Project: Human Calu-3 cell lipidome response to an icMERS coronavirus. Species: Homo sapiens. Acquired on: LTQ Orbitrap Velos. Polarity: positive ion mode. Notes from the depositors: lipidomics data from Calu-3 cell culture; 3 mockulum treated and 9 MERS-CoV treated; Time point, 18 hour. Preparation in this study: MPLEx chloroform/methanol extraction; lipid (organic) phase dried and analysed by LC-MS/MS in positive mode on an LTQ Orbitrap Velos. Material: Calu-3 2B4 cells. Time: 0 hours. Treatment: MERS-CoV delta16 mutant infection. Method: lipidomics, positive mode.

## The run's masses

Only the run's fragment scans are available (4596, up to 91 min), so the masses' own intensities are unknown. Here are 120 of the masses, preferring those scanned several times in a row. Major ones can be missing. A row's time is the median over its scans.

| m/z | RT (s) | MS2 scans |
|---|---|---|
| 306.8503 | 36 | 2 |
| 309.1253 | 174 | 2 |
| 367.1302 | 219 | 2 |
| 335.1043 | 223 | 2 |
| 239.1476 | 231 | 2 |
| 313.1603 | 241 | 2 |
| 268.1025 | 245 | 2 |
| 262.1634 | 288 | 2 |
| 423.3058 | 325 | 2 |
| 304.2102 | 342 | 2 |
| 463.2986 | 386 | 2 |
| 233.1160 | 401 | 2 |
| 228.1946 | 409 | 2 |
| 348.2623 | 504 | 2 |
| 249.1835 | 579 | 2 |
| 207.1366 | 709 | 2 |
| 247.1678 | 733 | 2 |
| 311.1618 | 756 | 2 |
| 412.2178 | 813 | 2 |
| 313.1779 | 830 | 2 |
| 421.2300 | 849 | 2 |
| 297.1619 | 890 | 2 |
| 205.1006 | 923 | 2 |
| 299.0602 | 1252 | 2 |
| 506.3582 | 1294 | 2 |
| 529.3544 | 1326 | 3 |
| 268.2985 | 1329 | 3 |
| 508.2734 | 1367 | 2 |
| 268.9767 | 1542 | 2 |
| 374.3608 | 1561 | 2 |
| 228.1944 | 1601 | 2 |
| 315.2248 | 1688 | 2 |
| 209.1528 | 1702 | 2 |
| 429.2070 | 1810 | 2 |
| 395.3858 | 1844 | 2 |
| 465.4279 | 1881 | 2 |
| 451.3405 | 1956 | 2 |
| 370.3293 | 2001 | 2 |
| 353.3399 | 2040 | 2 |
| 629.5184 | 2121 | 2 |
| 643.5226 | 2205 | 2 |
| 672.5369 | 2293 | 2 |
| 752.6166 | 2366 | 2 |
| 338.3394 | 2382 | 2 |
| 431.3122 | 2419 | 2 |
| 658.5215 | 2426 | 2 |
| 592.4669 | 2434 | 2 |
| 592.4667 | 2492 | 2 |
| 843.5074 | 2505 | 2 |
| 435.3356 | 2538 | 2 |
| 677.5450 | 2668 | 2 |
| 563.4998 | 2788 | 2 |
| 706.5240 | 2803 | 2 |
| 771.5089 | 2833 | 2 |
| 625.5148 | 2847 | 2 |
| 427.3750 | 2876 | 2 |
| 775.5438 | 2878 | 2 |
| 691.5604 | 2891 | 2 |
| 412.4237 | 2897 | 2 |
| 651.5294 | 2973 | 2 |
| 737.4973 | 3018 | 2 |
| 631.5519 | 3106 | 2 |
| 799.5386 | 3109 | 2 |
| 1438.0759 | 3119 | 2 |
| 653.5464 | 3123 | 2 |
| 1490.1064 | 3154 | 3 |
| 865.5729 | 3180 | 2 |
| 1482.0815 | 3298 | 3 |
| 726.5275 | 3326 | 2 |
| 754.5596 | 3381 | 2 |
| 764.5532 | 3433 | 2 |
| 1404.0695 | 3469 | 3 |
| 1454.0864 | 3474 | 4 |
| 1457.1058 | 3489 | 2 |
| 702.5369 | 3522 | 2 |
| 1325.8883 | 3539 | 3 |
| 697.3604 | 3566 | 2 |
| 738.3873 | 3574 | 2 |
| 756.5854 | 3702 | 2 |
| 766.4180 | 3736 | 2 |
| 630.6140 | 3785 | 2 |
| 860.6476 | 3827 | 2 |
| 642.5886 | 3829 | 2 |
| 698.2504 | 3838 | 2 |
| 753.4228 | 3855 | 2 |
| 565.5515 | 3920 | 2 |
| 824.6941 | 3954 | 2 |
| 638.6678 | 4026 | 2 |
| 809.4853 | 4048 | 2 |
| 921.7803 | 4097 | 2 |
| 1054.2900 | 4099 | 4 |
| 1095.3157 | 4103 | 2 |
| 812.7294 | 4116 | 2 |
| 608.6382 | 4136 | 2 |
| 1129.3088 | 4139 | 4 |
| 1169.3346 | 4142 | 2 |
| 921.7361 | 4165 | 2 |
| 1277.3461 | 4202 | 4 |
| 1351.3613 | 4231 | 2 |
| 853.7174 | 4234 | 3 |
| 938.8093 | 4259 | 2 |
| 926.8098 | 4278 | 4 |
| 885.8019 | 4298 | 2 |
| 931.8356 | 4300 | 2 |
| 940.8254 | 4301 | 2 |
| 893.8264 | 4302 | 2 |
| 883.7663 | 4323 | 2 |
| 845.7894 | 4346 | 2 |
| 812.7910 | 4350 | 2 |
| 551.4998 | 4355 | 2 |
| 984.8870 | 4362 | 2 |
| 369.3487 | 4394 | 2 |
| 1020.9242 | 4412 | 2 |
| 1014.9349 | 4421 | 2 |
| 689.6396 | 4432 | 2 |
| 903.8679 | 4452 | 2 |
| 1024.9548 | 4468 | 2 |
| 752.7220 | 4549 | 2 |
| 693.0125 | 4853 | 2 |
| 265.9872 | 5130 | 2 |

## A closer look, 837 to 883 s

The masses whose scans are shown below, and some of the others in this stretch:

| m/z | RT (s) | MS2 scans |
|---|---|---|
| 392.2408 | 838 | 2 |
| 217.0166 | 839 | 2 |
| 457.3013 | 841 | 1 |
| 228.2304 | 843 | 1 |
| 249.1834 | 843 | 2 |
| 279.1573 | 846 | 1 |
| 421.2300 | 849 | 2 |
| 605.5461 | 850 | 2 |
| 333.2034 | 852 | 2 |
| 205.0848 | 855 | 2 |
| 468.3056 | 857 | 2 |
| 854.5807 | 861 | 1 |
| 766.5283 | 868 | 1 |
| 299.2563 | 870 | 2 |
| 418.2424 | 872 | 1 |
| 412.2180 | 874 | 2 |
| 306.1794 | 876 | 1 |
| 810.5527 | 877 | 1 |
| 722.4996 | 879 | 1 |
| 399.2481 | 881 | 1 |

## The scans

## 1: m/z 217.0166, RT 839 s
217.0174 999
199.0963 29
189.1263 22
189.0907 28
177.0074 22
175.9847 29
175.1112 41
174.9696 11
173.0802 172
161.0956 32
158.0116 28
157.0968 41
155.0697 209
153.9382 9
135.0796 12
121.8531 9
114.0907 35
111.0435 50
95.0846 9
Small ions: 111.0435 C6H7O2+. No confident formula. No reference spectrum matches.

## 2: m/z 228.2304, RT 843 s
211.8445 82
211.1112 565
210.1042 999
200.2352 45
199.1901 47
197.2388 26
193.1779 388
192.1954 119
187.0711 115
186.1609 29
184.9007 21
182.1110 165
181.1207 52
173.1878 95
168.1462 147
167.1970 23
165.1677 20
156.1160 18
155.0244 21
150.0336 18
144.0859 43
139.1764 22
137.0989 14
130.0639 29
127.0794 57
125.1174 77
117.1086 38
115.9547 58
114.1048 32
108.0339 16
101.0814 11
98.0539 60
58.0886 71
Ion formula probably C14H30NO+. A better scan would help confirm this. Much of the strong signal is not assigned to this ion.

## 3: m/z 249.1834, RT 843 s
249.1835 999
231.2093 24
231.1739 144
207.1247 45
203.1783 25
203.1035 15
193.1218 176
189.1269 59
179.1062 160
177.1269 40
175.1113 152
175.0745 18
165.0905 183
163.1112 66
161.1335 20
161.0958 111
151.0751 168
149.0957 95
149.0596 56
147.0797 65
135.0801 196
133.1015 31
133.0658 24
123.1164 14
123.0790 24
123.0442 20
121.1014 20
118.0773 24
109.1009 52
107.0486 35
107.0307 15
C16H25O2+; most likely C16H24O2 as [M+H]+. No structure assigned. Estimated probability 0.94.
Annotated peaks: m/z 107.0486 C7H7O+; m/z 109.1009 C8H13+; m/z 118.0773 C9H10+•; m/z 121.1014 C9H13+; m/z 123.0442 C7H7O2+; m/z 123.1164 C9H15+; m/z 133.1015 C10H13+; m/z 135.0801 C9H11O+; m/z 147.0797 C10H11O+; m/z 149.0596 C9H9O2+; m/z 149.0957 C10H13O+; m/z 151.0751 C9H11O2+ loss of C7H14; m/z 161.0958 C11H13O+ loss of C5H12O; m/z 163.1112 C11H15O+ loss of C5H10O; m/z 165.0905 C10H13O2+ loss of C6H12; m/z 175.1113 C12H15O+ loss of C4H10O; m/z 177.1269 C12H17O+ loss of C4H8O; m/z 179.1062 C11H15O2+ loss of C5H10; m/z 189.1269 C13H17O+ loss of C3H8O; m/z 193.1218 C12H17O2+ loss of C4H8; m/z 203.1783 C15H23+ loss of CH2O2; m/z 231.1739 C16H23O+ loss of H2O; m/z 249.1835 C16H25O2+ precursor

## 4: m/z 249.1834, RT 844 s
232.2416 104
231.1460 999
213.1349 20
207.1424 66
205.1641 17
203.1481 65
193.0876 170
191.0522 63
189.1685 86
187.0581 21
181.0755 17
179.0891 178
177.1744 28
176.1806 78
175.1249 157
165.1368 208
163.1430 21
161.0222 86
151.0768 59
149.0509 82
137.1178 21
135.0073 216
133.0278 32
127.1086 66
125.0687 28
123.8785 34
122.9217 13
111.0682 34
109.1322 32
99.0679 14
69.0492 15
The ion is C16H25O2+. A better scan would help confirm this. Much of the strong signal is not assigned to this ion.

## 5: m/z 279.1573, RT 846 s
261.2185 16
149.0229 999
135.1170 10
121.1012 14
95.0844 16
C16H23O4+; most likely C16H22O4 as [M+H]+. No structure assigned. Estimated probability 0.99. Likely class: Benzene and substituted derivatives.
Annotated peaks: m/z 149.0229 C8H5O3+

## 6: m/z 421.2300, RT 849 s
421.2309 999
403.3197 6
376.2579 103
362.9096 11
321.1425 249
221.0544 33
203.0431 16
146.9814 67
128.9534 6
Tri(butoxyethyl)phosphate, C18H39O7P, [M+Na]+, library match (level 2). SMILES CCCCOCCOP(=O)(OCCOCCCC)OCCOCCCC.
Annotated peaks: m/z 146.9814 C2H5NaO4P+; m/z 203.0431 C6H13NaO4P+; m/z 221.0544 C6H15NaO5P+; m/z 321.1425 C12H27NaO6P+; m/z 421.2309 C18H39NaO7P+ precursor

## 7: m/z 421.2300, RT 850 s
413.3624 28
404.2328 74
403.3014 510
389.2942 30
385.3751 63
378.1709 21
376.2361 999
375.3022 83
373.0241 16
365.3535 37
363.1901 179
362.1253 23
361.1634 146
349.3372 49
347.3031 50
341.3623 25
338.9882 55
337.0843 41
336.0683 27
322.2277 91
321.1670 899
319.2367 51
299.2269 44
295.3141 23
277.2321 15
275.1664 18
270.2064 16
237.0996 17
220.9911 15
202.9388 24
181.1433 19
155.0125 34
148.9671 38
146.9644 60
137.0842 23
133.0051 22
The ion is C18H39NaO7P+. A better scan would help confirm this.

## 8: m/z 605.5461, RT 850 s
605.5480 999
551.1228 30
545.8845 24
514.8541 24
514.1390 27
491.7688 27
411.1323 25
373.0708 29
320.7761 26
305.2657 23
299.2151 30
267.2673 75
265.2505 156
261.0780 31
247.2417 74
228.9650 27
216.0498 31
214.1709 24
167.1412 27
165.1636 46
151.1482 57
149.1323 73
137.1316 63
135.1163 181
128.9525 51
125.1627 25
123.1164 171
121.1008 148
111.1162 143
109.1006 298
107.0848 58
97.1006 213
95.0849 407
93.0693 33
C39H73O4+; most likely C39H74O5 as [M+H-H2O]+. No structure assigned. Estimated probability 0.92.
Annotated peaks: m/z 93.0693 C7H9+; m/z 95.0849 C7H11+; m/z 97.1006 C7H13+; m/z 107.0848 C8H11+; m/z 109.1006 C8H13+; m/z 111.1162 C8H15+; m/z 121.1008 C9H13+; m/z 123.1164 C9H15+; m/z 135.1163 C10H15+; m/z 137.1316 C10H17+; m/z 149.1323 C11H17+; m/z 151.1482 C11H19+; m/z 165.1636 C12H21+; m/z 247.2417 C18H31+; m/z 267.2673 C18H35O+; m/z 605.5480 C39H73O4+ precursor

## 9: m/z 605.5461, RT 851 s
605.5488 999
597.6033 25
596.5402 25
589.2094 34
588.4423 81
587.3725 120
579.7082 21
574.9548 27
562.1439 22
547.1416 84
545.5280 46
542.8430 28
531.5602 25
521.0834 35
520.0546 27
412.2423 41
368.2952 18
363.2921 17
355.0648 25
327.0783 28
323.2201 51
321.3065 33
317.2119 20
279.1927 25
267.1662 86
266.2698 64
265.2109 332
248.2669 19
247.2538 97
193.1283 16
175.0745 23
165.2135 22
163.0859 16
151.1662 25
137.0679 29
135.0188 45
The ion is C39H73O4+. A better scan would help confirm this.

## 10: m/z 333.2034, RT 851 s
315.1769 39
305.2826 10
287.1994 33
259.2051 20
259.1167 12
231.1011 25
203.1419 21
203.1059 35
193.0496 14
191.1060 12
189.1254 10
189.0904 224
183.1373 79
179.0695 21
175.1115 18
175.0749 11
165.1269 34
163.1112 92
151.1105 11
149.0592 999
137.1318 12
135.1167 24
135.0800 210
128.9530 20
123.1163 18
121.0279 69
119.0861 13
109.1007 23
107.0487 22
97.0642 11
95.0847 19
The ion is C20H29O4+. Estimated probability 0.99.
Annotated peaks: m/z 121.0279 C7H5O2+; m/z 135.0800 C9H11O+; m/z 149.0592 C9H9O2+; m/z 163.1112 C11H15O+; m/z 183.1373 C11H19O2+; m/z 189.0904 C12H13O2+

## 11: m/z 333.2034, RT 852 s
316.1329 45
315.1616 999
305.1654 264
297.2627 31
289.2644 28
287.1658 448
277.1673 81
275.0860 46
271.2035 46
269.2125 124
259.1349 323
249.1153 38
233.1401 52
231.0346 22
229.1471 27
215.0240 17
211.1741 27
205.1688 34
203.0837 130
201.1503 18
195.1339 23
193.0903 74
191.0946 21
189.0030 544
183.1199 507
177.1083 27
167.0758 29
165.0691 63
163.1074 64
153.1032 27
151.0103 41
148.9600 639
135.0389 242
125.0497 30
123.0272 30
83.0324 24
Ion formula probably C20H29O4+. Much of the strong signal is not assigned to this ion.

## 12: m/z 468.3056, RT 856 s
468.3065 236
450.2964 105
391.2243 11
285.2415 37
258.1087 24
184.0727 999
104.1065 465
Lipid: LPC 14:0 (C22H46NO7P, [M+H]+). Branching and the place of the chain on the backbone are not determined.
Annotated peaks: m/z 104.1065 C5H14NO+; m/z 184.0727 C5H15NO4P+; m/z 450.2964 C22H45NO6P+ loss of H2O; m/z 468.3065 C22H47NO7P+ precursor

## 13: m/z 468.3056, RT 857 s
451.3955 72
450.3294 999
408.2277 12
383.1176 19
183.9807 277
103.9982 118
The ion is C22H47NO7P+. A better scan would help confirm this. Much of the strong signal is not assigned to this ion.

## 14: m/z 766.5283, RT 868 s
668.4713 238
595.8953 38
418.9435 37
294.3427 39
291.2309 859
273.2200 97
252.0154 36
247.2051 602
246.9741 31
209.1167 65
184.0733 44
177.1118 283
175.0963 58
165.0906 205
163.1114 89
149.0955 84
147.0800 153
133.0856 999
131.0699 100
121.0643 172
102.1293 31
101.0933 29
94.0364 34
The ion is C39H76NO13+. Estimated probability 0.97.
Annotated peaks: m/z 121.0643 C8H9O+; m/z 131.0699 C6H11O3+; m/z 133.0856 C6H13O3+; m/z 147.0800 C10H11O+; m/z 149.0955 C10H13O+; m/z 163.1114 C11H15O+; m/z 165.0906 C10H13O2+; m/z 175.0963 C8H15O4+; m/z 177.1118 C8H17O4+; m/z 209.1167 C12H17O3+; m/z 247.2051 C17H27O+; m/z 273.2200 C19H29O+; m/z 291.2309 C19H31O2+; m/z 668.4713 C37H66NO9+

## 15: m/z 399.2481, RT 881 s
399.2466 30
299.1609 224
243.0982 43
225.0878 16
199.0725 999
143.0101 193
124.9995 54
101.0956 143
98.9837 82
C18H39O7P, seen as [M+H]+. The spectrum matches Tri(butoxyethyl)phosphate, CCCCOCCOP(=O)(OCCOCCCC)OCCOCCCC (MSI level 2).
Annotated peaks: m/z 98.9837 H4O4P+; m/z 101.0956 C6H13O+ (piece *CCOCCCC); m/z 124.9995 C2H6O4P+; m/z 143.0101 C2H8O5P+; m/z 199.0725 C6H16O5P+; m/z 225.0878 C8H18O5P+; m/z 243.0982 C8H20O6P+; m/z 299.1609 C12H28O6P+ (piece *OP(=O)(OCCOCCCC)OCCOCCCC); m/z 399.2466 C18H40O7P+ precursor

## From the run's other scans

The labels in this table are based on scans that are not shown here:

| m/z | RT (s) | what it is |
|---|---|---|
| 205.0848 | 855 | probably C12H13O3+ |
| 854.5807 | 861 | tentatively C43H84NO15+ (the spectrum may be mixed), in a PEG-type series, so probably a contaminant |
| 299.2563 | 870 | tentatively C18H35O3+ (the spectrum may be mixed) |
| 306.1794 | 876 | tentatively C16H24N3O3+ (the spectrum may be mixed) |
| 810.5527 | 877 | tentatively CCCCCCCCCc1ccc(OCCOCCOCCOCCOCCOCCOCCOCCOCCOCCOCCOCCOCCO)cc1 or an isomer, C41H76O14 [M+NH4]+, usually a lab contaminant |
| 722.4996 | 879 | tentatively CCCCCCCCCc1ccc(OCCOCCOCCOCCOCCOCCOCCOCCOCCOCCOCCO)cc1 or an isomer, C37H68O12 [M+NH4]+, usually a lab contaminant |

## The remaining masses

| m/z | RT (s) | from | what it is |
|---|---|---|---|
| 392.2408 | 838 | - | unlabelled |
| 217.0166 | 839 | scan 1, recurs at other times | unlabelled (perhaps background, or a peak's tail) |
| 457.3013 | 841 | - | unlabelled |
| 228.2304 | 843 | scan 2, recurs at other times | tentatively C14H30NO+ (the spectrum may be mixed) (perhaps background, or a peak's tail) |
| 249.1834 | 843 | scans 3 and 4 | probably C16H24O2 [M+H]+ |
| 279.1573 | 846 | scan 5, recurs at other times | probably C16H22O4 [M+H]+ (perhaps background, or a peak's tail) |
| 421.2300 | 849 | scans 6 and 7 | putatively Tri(butoxyethyl)phosphate, C18H39O7P [M+Na]+, usually a lab contaminant |
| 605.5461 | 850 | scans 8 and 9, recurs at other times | probably C39H74O5 [M+H-H2O]+ (perhaps background, or a peak's tail) |
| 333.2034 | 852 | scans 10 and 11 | C20H29O4+ |
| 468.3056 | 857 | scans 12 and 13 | LPC 14:0, C22H46NO7P [M+H]+ |
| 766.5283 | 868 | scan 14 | C39H76NO13+, in a PEG-type series, so probably a contaminant |
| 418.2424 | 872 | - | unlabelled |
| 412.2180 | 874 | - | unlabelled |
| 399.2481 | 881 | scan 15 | putatively Tri(butoxyethyl)phosphate, C18H39O7P [M+H]+, usually a lab contaminant |